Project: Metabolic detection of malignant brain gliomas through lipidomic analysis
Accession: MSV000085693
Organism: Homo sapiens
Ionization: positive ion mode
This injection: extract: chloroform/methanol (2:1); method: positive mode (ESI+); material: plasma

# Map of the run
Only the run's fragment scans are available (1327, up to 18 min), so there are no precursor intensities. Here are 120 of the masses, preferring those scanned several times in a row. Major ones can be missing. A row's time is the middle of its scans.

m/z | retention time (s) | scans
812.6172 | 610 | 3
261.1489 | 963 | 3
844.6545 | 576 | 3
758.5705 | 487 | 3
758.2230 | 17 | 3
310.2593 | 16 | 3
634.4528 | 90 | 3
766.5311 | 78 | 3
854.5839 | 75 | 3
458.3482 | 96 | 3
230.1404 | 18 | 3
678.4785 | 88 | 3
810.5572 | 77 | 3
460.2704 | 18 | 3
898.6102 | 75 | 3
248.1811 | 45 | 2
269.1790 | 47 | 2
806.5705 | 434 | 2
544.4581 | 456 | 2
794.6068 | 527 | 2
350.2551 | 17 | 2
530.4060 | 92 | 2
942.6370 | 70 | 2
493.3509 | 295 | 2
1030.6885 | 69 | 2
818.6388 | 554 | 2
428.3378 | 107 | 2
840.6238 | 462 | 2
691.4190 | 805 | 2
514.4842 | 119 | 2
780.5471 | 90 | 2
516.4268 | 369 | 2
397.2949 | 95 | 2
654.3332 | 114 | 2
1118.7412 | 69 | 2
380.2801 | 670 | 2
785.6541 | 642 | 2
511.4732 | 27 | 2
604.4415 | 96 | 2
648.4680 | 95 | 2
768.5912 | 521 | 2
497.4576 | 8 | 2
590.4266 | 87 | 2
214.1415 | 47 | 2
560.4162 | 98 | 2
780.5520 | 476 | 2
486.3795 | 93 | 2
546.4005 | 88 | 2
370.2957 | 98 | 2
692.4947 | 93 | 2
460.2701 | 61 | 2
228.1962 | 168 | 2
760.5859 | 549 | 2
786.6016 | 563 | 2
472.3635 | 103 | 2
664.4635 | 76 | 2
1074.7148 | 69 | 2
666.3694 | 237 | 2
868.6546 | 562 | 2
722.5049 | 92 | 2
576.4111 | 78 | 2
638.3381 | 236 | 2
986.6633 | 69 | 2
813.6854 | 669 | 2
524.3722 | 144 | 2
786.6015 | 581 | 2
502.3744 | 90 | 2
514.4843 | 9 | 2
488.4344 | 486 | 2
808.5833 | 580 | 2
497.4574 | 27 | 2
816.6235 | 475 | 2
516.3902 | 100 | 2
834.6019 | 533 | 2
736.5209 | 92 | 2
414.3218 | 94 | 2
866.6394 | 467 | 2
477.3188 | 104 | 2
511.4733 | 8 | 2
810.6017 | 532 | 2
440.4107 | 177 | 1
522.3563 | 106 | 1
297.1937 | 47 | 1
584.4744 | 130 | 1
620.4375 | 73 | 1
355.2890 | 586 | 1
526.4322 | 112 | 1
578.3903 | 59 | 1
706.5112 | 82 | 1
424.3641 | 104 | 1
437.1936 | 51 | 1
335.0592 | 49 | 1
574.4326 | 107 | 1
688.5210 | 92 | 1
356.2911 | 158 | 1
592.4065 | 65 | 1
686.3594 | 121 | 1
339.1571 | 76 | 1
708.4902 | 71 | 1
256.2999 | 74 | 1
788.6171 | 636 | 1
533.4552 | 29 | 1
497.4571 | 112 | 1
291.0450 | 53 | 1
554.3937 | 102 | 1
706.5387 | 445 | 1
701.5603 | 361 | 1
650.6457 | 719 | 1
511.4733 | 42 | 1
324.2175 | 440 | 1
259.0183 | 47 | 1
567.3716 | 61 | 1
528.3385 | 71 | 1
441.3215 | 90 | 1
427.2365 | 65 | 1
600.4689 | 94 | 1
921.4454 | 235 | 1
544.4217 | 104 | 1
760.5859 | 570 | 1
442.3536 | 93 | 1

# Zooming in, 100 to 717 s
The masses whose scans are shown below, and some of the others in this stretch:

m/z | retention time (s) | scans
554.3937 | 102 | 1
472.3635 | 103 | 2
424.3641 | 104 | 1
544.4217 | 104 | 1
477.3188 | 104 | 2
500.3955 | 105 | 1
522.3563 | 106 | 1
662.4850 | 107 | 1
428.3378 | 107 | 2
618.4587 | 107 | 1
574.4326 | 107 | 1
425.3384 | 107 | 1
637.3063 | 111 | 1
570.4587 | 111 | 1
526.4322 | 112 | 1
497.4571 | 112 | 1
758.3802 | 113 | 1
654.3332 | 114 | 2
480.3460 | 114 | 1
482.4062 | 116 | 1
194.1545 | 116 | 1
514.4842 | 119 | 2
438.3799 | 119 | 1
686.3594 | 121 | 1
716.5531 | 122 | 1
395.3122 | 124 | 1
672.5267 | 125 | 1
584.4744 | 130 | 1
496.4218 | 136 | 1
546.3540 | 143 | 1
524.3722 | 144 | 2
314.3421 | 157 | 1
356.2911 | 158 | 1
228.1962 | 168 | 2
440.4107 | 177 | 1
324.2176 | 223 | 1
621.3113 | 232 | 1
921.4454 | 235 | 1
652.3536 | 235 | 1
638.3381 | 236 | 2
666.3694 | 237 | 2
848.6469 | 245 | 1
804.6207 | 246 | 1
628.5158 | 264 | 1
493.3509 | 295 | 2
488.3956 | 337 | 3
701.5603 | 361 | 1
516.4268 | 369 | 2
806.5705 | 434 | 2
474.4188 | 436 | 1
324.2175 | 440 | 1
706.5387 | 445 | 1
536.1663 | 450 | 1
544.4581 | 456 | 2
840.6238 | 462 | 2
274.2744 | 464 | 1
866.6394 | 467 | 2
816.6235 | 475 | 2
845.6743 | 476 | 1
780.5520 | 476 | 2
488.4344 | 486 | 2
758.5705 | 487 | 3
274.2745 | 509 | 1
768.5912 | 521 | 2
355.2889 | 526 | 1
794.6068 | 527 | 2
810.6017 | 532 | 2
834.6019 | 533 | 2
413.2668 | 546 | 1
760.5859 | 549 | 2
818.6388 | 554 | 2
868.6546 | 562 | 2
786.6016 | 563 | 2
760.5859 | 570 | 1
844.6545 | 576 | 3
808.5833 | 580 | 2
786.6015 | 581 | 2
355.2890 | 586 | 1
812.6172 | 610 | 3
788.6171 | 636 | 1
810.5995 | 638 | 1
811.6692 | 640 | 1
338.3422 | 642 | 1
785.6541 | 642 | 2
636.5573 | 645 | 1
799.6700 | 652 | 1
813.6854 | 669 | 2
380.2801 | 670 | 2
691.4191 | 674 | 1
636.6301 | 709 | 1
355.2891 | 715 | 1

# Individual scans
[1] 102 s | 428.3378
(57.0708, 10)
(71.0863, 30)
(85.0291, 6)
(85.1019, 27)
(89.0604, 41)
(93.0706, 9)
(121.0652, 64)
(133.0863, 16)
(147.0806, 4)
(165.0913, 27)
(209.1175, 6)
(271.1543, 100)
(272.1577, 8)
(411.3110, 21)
Ion C24H46NO5+, likely [M+NH4]+ of C24H42O5; structure open.
Annotated peaks:
- 411.3110 C24H43O5+
- 271.1543 C14H23O5+
- 209.1175 C12H17O3+
- 165.0913 C10H13O2+
- 147.0806 C10H11O+
- 121.0652 C8H9O+
- 93.0706 C7H9+
- 85.1019 C6H13+
- 85.0291 C4H5O2+
- 71.0863 C5H11+
- 57.0708 C4H9+

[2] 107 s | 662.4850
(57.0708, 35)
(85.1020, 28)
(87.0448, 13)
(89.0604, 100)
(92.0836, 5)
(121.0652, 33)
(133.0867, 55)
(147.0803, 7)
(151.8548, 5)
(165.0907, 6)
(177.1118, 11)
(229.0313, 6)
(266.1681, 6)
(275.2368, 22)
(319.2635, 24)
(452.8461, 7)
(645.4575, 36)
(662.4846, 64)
Ion C35H68NO10+, likely [M+NH4]+ of C35H64O10; structure open. Class: Phenol ethers.
Annotated peaks:
- 662.4846 C35H68NO10+ precursor
- 147.0803 C10H11O+
- 121.0652 C8H9O+
- 87.0448 C4H7O2+
- 85.1020 C6H13+
- 57.0708 C4H9+
Possible structures for C35H64O10 [M+NH4]+ (probability):
- CCCCCCCCCCCc1ccc(OCCOCCOCCOCCOCCOCCOCCOCCOCCO)cc1 (in silico): 17%
- CCCCCCCCCc1ccc(CCOCCOCCOCCOCCOCCOCCOCCOCCOCCO)cc1: 3%
- something else: 80%

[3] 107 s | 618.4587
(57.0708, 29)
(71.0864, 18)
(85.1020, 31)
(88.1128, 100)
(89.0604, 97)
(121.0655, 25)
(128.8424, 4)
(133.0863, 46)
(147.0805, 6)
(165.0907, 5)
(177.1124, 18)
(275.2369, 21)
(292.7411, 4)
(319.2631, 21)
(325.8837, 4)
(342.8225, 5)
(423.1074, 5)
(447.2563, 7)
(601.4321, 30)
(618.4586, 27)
Composition C33H64NO9+; not identified further. Class: Phenol ethers.
Annotated peaks:
- 618.4586 C33H64NO9+ precursor
- 601.4321 C33H61O9+
- 147.0805 C10H11O+
- 121.0655 C8H9O+
- 85.1020 C6H13+
- 71.0864 C5H11+
- 57.0708 C4H9+

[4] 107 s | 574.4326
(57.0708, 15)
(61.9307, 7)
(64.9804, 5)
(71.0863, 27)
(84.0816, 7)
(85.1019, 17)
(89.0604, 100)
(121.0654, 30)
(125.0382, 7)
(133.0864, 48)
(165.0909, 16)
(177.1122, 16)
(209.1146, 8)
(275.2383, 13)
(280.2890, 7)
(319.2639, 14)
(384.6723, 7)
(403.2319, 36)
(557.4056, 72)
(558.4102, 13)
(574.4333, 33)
Ion C31H60NO8+, likely [M+NH4]+ of C31H56O8; structure open.
Annotated peaks:
- 574.4333 C31H60NO8+ precursor
- 557.4056 C31H57O8+
- 275.2383 C19H31O+
- 165.0909 C10H13O2+
- 121.0654 C8H9O+
- 85.1019 C6H13+
- 71.0863 C5H11+
- 57.0708 C4H9+
Possible structures for C31H56O8 [M+NH4]+ (probability):
- CCCCCCCCCCCc1ccc(OCCOCCOCCOCCOCCOCCOCCO)cc1 (in silico): 15%
- something else: 85%

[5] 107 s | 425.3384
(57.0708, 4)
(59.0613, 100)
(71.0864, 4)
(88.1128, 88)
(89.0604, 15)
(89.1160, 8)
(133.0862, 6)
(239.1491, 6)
Fragments with one fitting formula: 133.0862 C6H13O3+, 89.0604 C4H9O2+, 88.1128 C5H14N+.

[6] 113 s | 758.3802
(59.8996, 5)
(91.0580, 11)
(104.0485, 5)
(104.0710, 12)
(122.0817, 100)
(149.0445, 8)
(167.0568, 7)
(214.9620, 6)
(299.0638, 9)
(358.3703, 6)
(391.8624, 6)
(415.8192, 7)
Fragments with one fitting formula: 167.0568 C6H7N4O2+, 122.0817 C4H12NO3+, 104.0710 C4H10NO2+.

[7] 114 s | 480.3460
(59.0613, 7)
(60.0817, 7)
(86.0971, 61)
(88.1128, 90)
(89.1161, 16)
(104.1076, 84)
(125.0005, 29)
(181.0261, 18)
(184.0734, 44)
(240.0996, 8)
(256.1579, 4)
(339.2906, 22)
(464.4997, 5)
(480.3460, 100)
Probably LPC O-16:1, C24H50NO6P, as [M+H]+.
Annotated peaks:
- 480.3460 C24H51NO6P+ precursor
- 339.2906 C21H39O3+
- 240.0996 C8H19NO5P+
- 184.0734 C5H15NO4P+
- 181.0261 C5H10O5P+
- 125.0005 C2H6O4P+
- 104.1076 C5H14NO+
- 88.1128 C5H14N+
- 86.0971 C5H12N+
- 60.0817 C3H10N+

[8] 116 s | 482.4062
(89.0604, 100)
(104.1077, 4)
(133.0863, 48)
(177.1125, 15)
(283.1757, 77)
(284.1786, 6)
Ion C25H56NO7+, likely [M+NH4]+ of C25H52O7; structure open. Class: Organooxygen compounds.
Annotated peaks:
- 283.1757 C12H27O7+
Possible structures for C25H52O7 [M+NH4]+ (probability):
- CCCCCCCCCCCCCOCCOCCOCCOCCOCCOCCO: 28%
- CCCCCCCCCCCC(C)OCCOCCOCCOCCOCCOCCO (in silico): 6%
- something else: 66%

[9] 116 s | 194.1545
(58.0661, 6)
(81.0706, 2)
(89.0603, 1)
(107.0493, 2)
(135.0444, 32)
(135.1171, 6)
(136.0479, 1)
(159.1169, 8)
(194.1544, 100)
Ion C12H20NO+, likely [M+H]+ of C12H19NO; structure open.

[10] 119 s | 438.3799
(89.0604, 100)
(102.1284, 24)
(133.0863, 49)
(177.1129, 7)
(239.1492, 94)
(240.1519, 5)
Composition C23H52NO6+; not identified further. Class: Organooxygen compounds.
Annotated peaks:
- 239.1492 C10H23O6+

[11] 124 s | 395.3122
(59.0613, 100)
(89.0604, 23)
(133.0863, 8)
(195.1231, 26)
Composition C19H43N2O6+; not identified further. Another ion of the same compound would help confirm this.
Annotated peaks:
- 195.1231 C8H19O5+
- 133.0863 C6H13O3+
- 89.0604 C4H9O2+
- 59.0613 C2H7N2+

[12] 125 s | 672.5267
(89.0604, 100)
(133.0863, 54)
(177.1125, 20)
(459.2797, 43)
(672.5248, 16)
Ion C34H74NO11+, likely [M+NH4]+ of C34H70O11; structure open. Class: Organooxygen compounds.
Annotated peaks:
- 672.5248 C34H74NO11+ precursor
- 177.1125 C8H17O4+
- 133.0863 C6H13O3+
- 89.0604 C4H9O2+
Possible structures for C34H70O11 [M+NH4]+ (probability):
- CCCCCCCCCCCCCCOCCOCCOCCOCCOCCOCCOCCOCCOCCOCCO: 28%
- CCCCCCCCCCCCC(C)OCCOCCOCCOCCOCCOCCOCCOCCOCCOCCO (in silico): 5%
- something else: 67%

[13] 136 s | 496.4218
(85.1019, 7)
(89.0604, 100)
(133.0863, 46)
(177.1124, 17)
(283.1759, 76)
Ion C26H58NO7+, likely [M+NH4]+ of C26H54O7; structure open. Class: Organooxygen compounds.
Annotated peaks:
- 283.1759 C12H27O7+
- 85.1019 C6H13+

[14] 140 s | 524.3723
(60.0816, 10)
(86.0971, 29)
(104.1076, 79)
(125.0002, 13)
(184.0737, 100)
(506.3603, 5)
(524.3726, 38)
Lipid: LPC 18:0 (C26H54NO7P, [M+H]+).
Annotated peaks:
- 524.3726 C26H55NO7P+ precursor
- 184.0737 C5H15NO4P+
- 125.0002 C2H6O4P+
- 104.1076 C5H14NO+
- 86.0971 C5H12N+
- 60.0816 C3H10N+

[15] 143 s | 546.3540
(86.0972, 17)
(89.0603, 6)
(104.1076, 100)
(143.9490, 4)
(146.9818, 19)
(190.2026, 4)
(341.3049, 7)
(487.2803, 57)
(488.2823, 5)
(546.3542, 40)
Appears at about the same time as scan 14, and the two masses fit one molecule, C26H54NO7P, as [M+H]+ there and [M+Na]+ here. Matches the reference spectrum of LPC 18:0: C26H54NO7P, ion [M+Na]+. Belongs to lysophosphatidylcholine.
Annotated peaks:
- 546.3542 C26H54NNaO7P+ precursor
- 487.2803 C23H45NaO7P+
- 146.9818 C2H5NaO4P+
- 104.1076 C5H14NO+
- 86.0972 C5H12N+

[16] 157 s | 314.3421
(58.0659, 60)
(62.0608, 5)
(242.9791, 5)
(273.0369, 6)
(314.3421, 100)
Best ion formula, uncertain: C20H44NO+.
Annotated peaks:
- 314.3421 C20H44NO+ precursor
- 62.0608 C2H8NO+
- 58.0659 C3H8N+

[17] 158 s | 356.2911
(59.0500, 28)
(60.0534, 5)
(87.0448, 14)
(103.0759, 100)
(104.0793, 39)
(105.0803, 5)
Fragments with one fitting formula: 103.0759 C5H11O2+, 87.0448 C4H7O2+.

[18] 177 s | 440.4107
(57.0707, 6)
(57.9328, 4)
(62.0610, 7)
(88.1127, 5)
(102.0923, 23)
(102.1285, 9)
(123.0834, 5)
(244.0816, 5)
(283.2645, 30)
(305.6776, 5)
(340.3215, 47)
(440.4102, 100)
Ion C27H54NO3+, likely [M+H]+ of C27H53NO3; structure open.
Annotated peaks:
- 440.4102 C27H54NO3+ precursor
- 340.3215 C21H42NO2+
- 283.2645 C18H35O2+
- 102.1285 C6H16N+
- 102.0923 C5H12NO+
- 88.1127 C5H14N+
- 62.0610 C2H8NO+
- 57.0707 C4H9+
Possible structures for C27H53NO3 [M+H]+ (probability):
- CCCCCCCCCCCCCCCC(=O)OCCN1C(C)(C)CC(O)CC1(C)C (in silico): 20%
- something else: 80%

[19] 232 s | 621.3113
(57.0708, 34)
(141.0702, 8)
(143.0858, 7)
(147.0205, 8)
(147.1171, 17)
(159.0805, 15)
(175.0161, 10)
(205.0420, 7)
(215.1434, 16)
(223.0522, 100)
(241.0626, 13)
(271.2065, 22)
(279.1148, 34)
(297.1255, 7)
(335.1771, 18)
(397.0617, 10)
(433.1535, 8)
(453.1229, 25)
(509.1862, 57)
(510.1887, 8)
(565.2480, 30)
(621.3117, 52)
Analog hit: Bis (2,4-di-tert-butylphenyl) pentaerythritol diphosphite | CC(C)(C)c1ccc(OP2OCC3(CO2)COP(Oc2ccc(C(C)(C)C)cc2C(C)(C)C)OC3)c(C(C)(C)C)c1 | [M+H]+ | delta +15.9949 | +O. 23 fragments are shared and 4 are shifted. Ion C33H51O7P2+, neutral C33H50O7P2. The link is tentative.
Annotated peaks:
- 621.3117 C33H51O7P2+ precursor
- 509.1862 C25H35O7P2+
- 335.1771 C12H33O6P2+
- 297.1255 C15H22O4P+
- 279.1148 C15H20O3P+
- 271.2065 C19H27O+
- 241.0626 C11H14O4P+
- 223.0522 C11H12O3P+
- 215.1434 C15H19O+
- 175.0161 C6H8O4P+
- 159.0805 C11H11O+
- 147.1171 C11H15+
- 147.0205 C5H8O3P+
- 143.0858 C11H11+
- 141.0702 C11H9+
- 57.0708 C4H9+

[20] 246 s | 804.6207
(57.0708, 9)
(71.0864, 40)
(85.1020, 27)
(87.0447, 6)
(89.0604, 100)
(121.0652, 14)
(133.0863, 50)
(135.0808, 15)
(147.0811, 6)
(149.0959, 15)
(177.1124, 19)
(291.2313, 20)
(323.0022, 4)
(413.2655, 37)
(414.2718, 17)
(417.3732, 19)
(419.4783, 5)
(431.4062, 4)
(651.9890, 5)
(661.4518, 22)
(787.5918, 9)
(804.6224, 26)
Ion C44H86NO11+, likely [M+NH4]+ of C44H82O11; structure open. Class: Phenol ethers.
Annotated peaks:
- 804.6224 C44H86NO11+ precursor
- 149.0959 C10H13O+
- 147.0811 C10H11O+
- 135.0808 C9H11O+
- 121.0652 C8H9O+
- 87.0447 C4H7O2+
- 85.1020 C6H13+
- 71.0864 C5H11+
- 57.0708 C4H9+
Possible structures for C44H82O11 [M+NH4]+ (probability):
- CCCCCCCCCCCCCCCCCCc1ccc(OCCOCCOCCOCCOCCOCCOCCOCCOCCOCCO)cc1: 44%
- something else: 56%

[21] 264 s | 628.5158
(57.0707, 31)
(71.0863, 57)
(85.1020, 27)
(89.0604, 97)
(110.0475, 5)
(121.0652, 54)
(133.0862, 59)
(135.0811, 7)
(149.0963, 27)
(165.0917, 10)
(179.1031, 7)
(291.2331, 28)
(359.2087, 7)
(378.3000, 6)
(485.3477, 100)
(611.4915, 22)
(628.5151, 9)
Ion C36H70NO7+, likely [M+NH4]+ of C36H66O7; structure open.
Annotated peaks:
- 628.5151 C36H70NO7+ precursor
- 611.4915 C36H67O7+
- 359.2087 C18H31O7+
- 291.2331 C19H31O2+
- 165.0917 C10H13O2+
- 149.0963 C10H13O+
- 135.0811 C9H11O+
- 121.0652 C8H9O+
- 85.1020 C6H13+
- 71.0863 C5H11+
- 57.0707 C4H9+
Possible structures for C36H66O7 [M+NH4]+ (probability):
- CCCCCCCCCOCCOCCOCCOCCOCCOCCOc1ccc(CCCCCCCCC)cc1 (in silico): 9%
- CCCCCCCCCCCCCCCCCCc1ccc(OCCOCCOCCOCCOCCOCCO)cc1: 7%
- something else: 84%

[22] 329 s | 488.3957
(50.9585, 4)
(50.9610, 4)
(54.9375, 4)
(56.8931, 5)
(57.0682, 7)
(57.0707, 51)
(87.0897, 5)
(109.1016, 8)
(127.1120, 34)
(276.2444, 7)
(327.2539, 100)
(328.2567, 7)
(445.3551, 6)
Best ion formula, uncertain: C27H54NO6+.
Annotated peaks:
- 445.3551 C25H49O6+
- 327.2539 C19H35O4+
- 127.1120 C8H15O+
- 109.1016 C8H13+
- 57.0707 C4H9+

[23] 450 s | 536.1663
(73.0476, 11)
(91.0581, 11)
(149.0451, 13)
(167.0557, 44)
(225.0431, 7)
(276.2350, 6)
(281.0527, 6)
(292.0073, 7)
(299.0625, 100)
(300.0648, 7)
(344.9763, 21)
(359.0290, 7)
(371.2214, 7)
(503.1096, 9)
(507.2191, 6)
Reads as siloxane background ion.

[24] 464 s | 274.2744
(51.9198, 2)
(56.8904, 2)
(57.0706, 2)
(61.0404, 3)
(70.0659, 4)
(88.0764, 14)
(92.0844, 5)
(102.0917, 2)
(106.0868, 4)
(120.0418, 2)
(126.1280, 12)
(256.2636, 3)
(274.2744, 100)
[M+H]+ of C16H35NO2; a weak lead is Lauryldiethanolamine, CCCCCCCCCCCCN(CCO)CCO or something close to it.
Annotated peaks:
- 274.2744 C16H36NO2+ precursor
- 126.1280 C8H16N+
- 106.0868 C4H12NO2+
- 102.0917 C5H12NO+
- 88.0764 C4H10NO+
- 70.0659 C4H8N+
- 57.0706 C4H9+
Possible structures (probability):
- Lauryldiethanolamine, CCCCCCCCCCCCN(CCO)CCO as [M+H]+: 38%
- Palmitic acid, CCCCCCCCCCCCCCCC(=O)O as [M+NH4]+: 3%
- something else: 59%

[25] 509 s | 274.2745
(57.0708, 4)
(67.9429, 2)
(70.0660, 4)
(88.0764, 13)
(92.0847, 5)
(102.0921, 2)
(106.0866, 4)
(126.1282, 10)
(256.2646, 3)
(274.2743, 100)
[M+H]+ of C16H35NO2; a weak lead is Lauryldiethanolamine, CCCCCCCCCCCCN(CCO)CCO or something close to it.
Annotated peaks:
- 274.2743 C16H36NO2+ precursor
- 256.2646 C16H34NO+
- 126.1282 C8H16N+
- 106.0866 C4H12NO2+
- 102.0921 C5H12NO+
- 88.0764 C4H10NO+
- 70.0660 C4H8N+
- 57.0708 C4H9+
Possible structures (probability):
- Lauryldiethanolamine, CCCCCCCCCCCCN(CCO)CCO as [M+H]+: 38%
- Palmitic acid, CCCCCCCCCCCCCCCC(=O)O as [M+NH4]+: 3%
- something else: 59%

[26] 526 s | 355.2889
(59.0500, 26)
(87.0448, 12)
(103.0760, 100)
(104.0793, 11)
Ion C17H40NO6+, likely [M+NH4]+ of C17H36O6; structure open. Class: Organooxygen compounds. The selected precursor is its M+1 isotope peak.

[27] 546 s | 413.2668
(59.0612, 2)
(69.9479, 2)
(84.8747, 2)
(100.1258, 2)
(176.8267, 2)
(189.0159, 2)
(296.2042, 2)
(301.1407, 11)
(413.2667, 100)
Composition C24H38NaO4+; not identified further. A better scan would help confirm this.

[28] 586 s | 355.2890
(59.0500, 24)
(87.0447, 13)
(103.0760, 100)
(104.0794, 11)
Ion C17H40NO6+, likely [M+NH4]+ of C17H36O6; structure open. Class: Organooxygen compounds. The selected precursor is its M+1 isotope peak.

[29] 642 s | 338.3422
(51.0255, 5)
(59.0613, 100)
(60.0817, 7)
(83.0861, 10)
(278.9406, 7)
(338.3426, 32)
Best ion formula, uncertain: C22H44NO+. The call may need more than this one scan. Some main peaks are unassigned, so the spectrum may be mixed.

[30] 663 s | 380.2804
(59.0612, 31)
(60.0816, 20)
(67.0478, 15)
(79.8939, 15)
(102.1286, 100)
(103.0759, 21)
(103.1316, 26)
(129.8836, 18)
Best ion formula, uncertain: C22H38NO4+. A better scan would help confirm this.
Annotated peaks:
- 103.0759 C5H11O2+
- 102.1286 C6H16N+
- 60.0816 C3H10N+

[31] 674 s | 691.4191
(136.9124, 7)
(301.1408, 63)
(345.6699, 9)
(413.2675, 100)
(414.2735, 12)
Ion C40H60NaO8+, likely [M+Na]+ of C40H60O8; structure open. A better scan would help confirm this.
Annotated peaks:
- 413.2675 C24H38NaO4+

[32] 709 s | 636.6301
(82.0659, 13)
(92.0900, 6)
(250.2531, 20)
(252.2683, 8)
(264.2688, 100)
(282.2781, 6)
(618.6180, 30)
Ion C41H82NO3+, likely [M+H]+ of C41H81NO3; structure open. Class: Sphingolipids.
Annotated peaks:
- 264.2688 C18H34N+
- 250.2531 C17H32N+
- 82.0659 C5H8N+

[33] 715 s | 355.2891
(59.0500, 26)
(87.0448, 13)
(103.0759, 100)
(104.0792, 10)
Ion C17H40NO6+, likely [M+NH4]+ of C17H36O6; structure open. The selected precursor is its M+1 isotope peak.

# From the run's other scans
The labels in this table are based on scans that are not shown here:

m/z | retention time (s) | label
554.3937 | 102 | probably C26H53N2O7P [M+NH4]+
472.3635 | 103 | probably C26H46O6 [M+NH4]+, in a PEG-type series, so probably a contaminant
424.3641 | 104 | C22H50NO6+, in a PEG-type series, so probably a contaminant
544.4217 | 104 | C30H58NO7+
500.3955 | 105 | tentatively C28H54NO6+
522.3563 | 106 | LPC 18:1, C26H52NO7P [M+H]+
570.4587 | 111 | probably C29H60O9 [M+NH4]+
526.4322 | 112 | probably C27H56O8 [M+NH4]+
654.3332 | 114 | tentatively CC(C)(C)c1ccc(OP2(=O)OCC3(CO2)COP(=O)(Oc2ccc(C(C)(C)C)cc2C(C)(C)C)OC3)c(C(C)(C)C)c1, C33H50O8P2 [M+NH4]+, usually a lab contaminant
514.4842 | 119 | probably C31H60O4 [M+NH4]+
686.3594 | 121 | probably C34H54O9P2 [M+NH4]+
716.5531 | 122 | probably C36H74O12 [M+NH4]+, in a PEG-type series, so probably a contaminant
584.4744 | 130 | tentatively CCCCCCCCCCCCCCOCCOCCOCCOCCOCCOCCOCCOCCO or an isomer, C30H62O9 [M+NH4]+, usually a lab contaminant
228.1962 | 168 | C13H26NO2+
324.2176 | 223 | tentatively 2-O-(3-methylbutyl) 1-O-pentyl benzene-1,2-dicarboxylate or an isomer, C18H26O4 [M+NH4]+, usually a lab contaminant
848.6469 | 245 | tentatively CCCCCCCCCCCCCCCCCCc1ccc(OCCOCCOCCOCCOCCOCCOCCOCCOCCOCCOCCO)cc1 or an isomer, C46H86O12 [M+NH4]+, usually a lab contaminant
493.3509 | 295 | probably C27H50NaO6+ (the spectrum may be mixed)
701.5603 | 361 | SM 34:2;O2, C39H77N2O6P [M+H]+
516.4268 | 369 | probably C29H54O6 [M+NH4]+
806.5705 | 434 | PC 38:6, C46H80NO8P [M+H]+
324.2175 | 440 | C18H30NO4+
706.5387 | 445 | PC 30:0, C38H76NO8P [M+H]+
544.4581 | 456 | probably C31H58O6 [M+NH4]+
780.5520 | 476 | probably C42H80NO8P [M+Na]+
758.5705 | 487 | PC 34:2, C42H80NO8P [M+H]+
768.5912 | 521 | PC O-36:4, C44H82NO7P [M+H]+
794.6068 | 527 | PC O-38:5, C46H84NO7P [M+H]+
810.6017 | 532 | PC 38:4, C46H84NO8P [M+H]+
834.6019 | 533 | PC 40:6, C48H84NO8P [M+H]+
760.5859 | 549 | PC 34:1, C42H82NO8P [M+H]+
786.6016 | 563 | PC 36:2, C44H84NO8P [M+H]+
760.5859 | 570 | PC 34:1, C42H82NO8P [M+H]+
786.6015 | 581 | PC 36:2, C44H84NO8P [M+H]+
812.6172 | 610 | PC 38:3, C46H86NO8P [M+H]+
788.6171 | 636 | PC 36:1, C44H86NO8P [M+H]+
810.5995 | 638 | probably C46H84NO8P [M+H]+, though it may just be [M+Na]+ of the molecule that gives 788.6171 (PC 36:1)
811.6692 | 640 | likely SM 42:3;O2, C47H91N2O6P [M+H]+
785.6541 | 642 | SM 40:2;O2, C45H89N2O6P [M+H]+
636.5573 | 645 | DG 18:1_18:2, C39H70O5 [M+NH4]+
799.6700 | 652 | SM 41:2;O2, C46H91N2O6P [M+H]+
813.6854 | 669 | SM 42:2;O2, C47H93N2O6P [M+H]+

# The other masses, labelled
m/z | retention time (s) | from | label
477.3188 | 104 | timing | probably [M+Na]+ of the molecule that gives 472.3635 (C26H46O6), in a PEG-type series, so probably a contaminant
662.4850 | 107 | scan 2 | probably C35H64O10 [M+NH4]+, in a PEG-type series, so probably a contaminant
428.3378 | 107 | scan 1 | probably C24H42O5 [M+NH4]+, in a PEG-type series, so probably a contaminant
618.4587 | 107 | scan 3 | C33H64NO9+, in a PEG-type series, so probably a contaminant
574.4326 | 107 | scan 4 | probably C31H56O8 [M+NH4]+, in a PEG-type series, so probably a contaminant
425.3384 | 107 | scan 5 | no label
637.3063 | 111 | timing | probably [M+H]+ of the molecule that gives 654.3332 (C33H50O8P2), usually a lab contaminant
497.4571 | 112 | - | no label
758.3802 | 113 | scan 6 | no label
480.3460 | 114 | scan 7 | likely LPC O-16:1, C24H50NO6P [M+H]+
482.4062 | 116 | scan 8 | probably C25H52O7 [M+NH4]+
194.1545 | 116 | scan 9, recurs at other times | probably C12H19NO [M+H]+ (perhaps background, or a peak's tail)
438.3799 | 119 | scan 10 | C23H52NO6+
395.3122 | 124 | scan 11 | probably C19H43N2O6+
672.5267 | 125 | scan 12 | probably C34H70O11 [M+NH4]+, in a PEG-type series, so probably a contaminant
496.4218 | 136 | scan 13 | probably C26H54O7 [M+NH4]+, in a PEG-type series, so probably a contaminant
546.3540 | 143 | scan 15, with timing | probably [M+Na]+ of the molecule that gives 524.3722 (LPC 18:0)
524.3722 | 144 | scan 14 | LPC 18:0, C26H54NO7P [M+H]+
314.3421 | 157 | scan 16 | tentatively C20H44NO+
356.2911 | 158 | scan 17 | no label
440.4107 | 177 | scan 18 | probably C27H53NO3 [M+H]+
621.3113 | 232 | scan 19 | probably C33H50O7P2 [M+H]+
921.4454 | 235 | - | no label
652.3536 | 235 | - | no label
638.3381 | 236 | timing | probably [M+NH4]+ of the molecule that gives 621.3113 (C33H50O7P2)
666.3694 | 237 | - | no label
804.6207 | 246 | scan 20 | probably C44H82O11 [M+NH4]+
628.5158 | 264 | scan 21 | probably C36H66O7 [M+NH4]+
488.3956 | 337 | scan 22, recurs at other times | tentatively C27H54NO6+ (perhaps background, or a peak's tail)
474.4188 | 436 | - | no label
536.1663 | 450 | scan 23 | probably a siloxane background ion
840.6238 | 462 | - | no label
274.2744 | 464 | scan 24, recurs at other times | tentatively Lauryldiethanolamine or an isomer, C16H35NO2 [M+H]+, usually a lab contaminant (perhaps background, or a peak's tail)
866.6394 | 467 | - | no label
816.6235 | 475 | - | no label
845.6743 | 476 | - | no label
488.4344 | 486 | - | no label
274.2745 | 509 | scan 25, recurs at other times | tentatively Lauryldiethanolamine or an isomer, C16H35NO2 [M+H]+, usually a lab contaminant (perhaps background, or a peak's tail)
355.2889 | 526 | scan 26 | perhaps an isotope peak of C17H40NO6+
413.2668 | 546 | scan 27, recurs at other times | probably C24H38NaO4+ (perhaps background, or a peak's tail)
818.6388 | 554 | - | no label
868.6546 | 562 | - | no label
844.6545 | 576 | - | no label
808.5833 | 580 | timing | probably [M+Na]+ of the molecule that gives 786.6015 (PC 36:2)
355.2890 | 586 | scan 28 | perhaps an isotope peak of C17H40NO6+
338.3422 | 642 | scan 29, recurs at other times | tentatively C22H44NO+ (the spectrum may be mixed) (perhaps background, or a peak's tail)
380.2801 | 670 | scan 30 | tentatively C22H38NO4+
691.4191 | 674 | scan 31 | probably C40H60O8 [M+Na]+
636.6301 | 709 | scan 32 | probably C41H81NO3 [M+H]+
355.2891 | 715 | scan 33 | perhaps an isotope peak of C17H40NO6+

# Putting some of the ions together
- At 103 s, 2 masses probably come from one molecule, C26H46O6, in a PEG-type series, so probably a contaminant: 472.3635 [M+NH4]+ and 477.3188 [M+Na]+.
- At 114 s, 2 masses probably come from one molecule, tentatively CC(C)(C)c1ccc(OP2(=O)OCC3(CO2)COP(=O)(Oc2ccc(C(C)(C)C)cc2C(C)(C)C)OC3)c(C(C)(C)C)c1 (C33H50O8P2), usually a lab contaminant: 654.3332 [M+NH4]+ and 637.3063 [M+H]+.
- At 144 s, 2 masses probably come from one molecule, LPC 18:0 (C26H54NO7P): 524.3722 [M+H]+ and 546.3540 [M+Na]+.
- At 232 s, 2 masses probably come from one molecule, C33H50O7P2: 621.3113 [M+H]+ and 638.3381 [M+NH4]+.
- At 581 s, 2 masses probably come from one molecule, PC 36:2 (C44H84NO8P): 786.6015 [M+H]+ and 808.5833 [M+Na]+.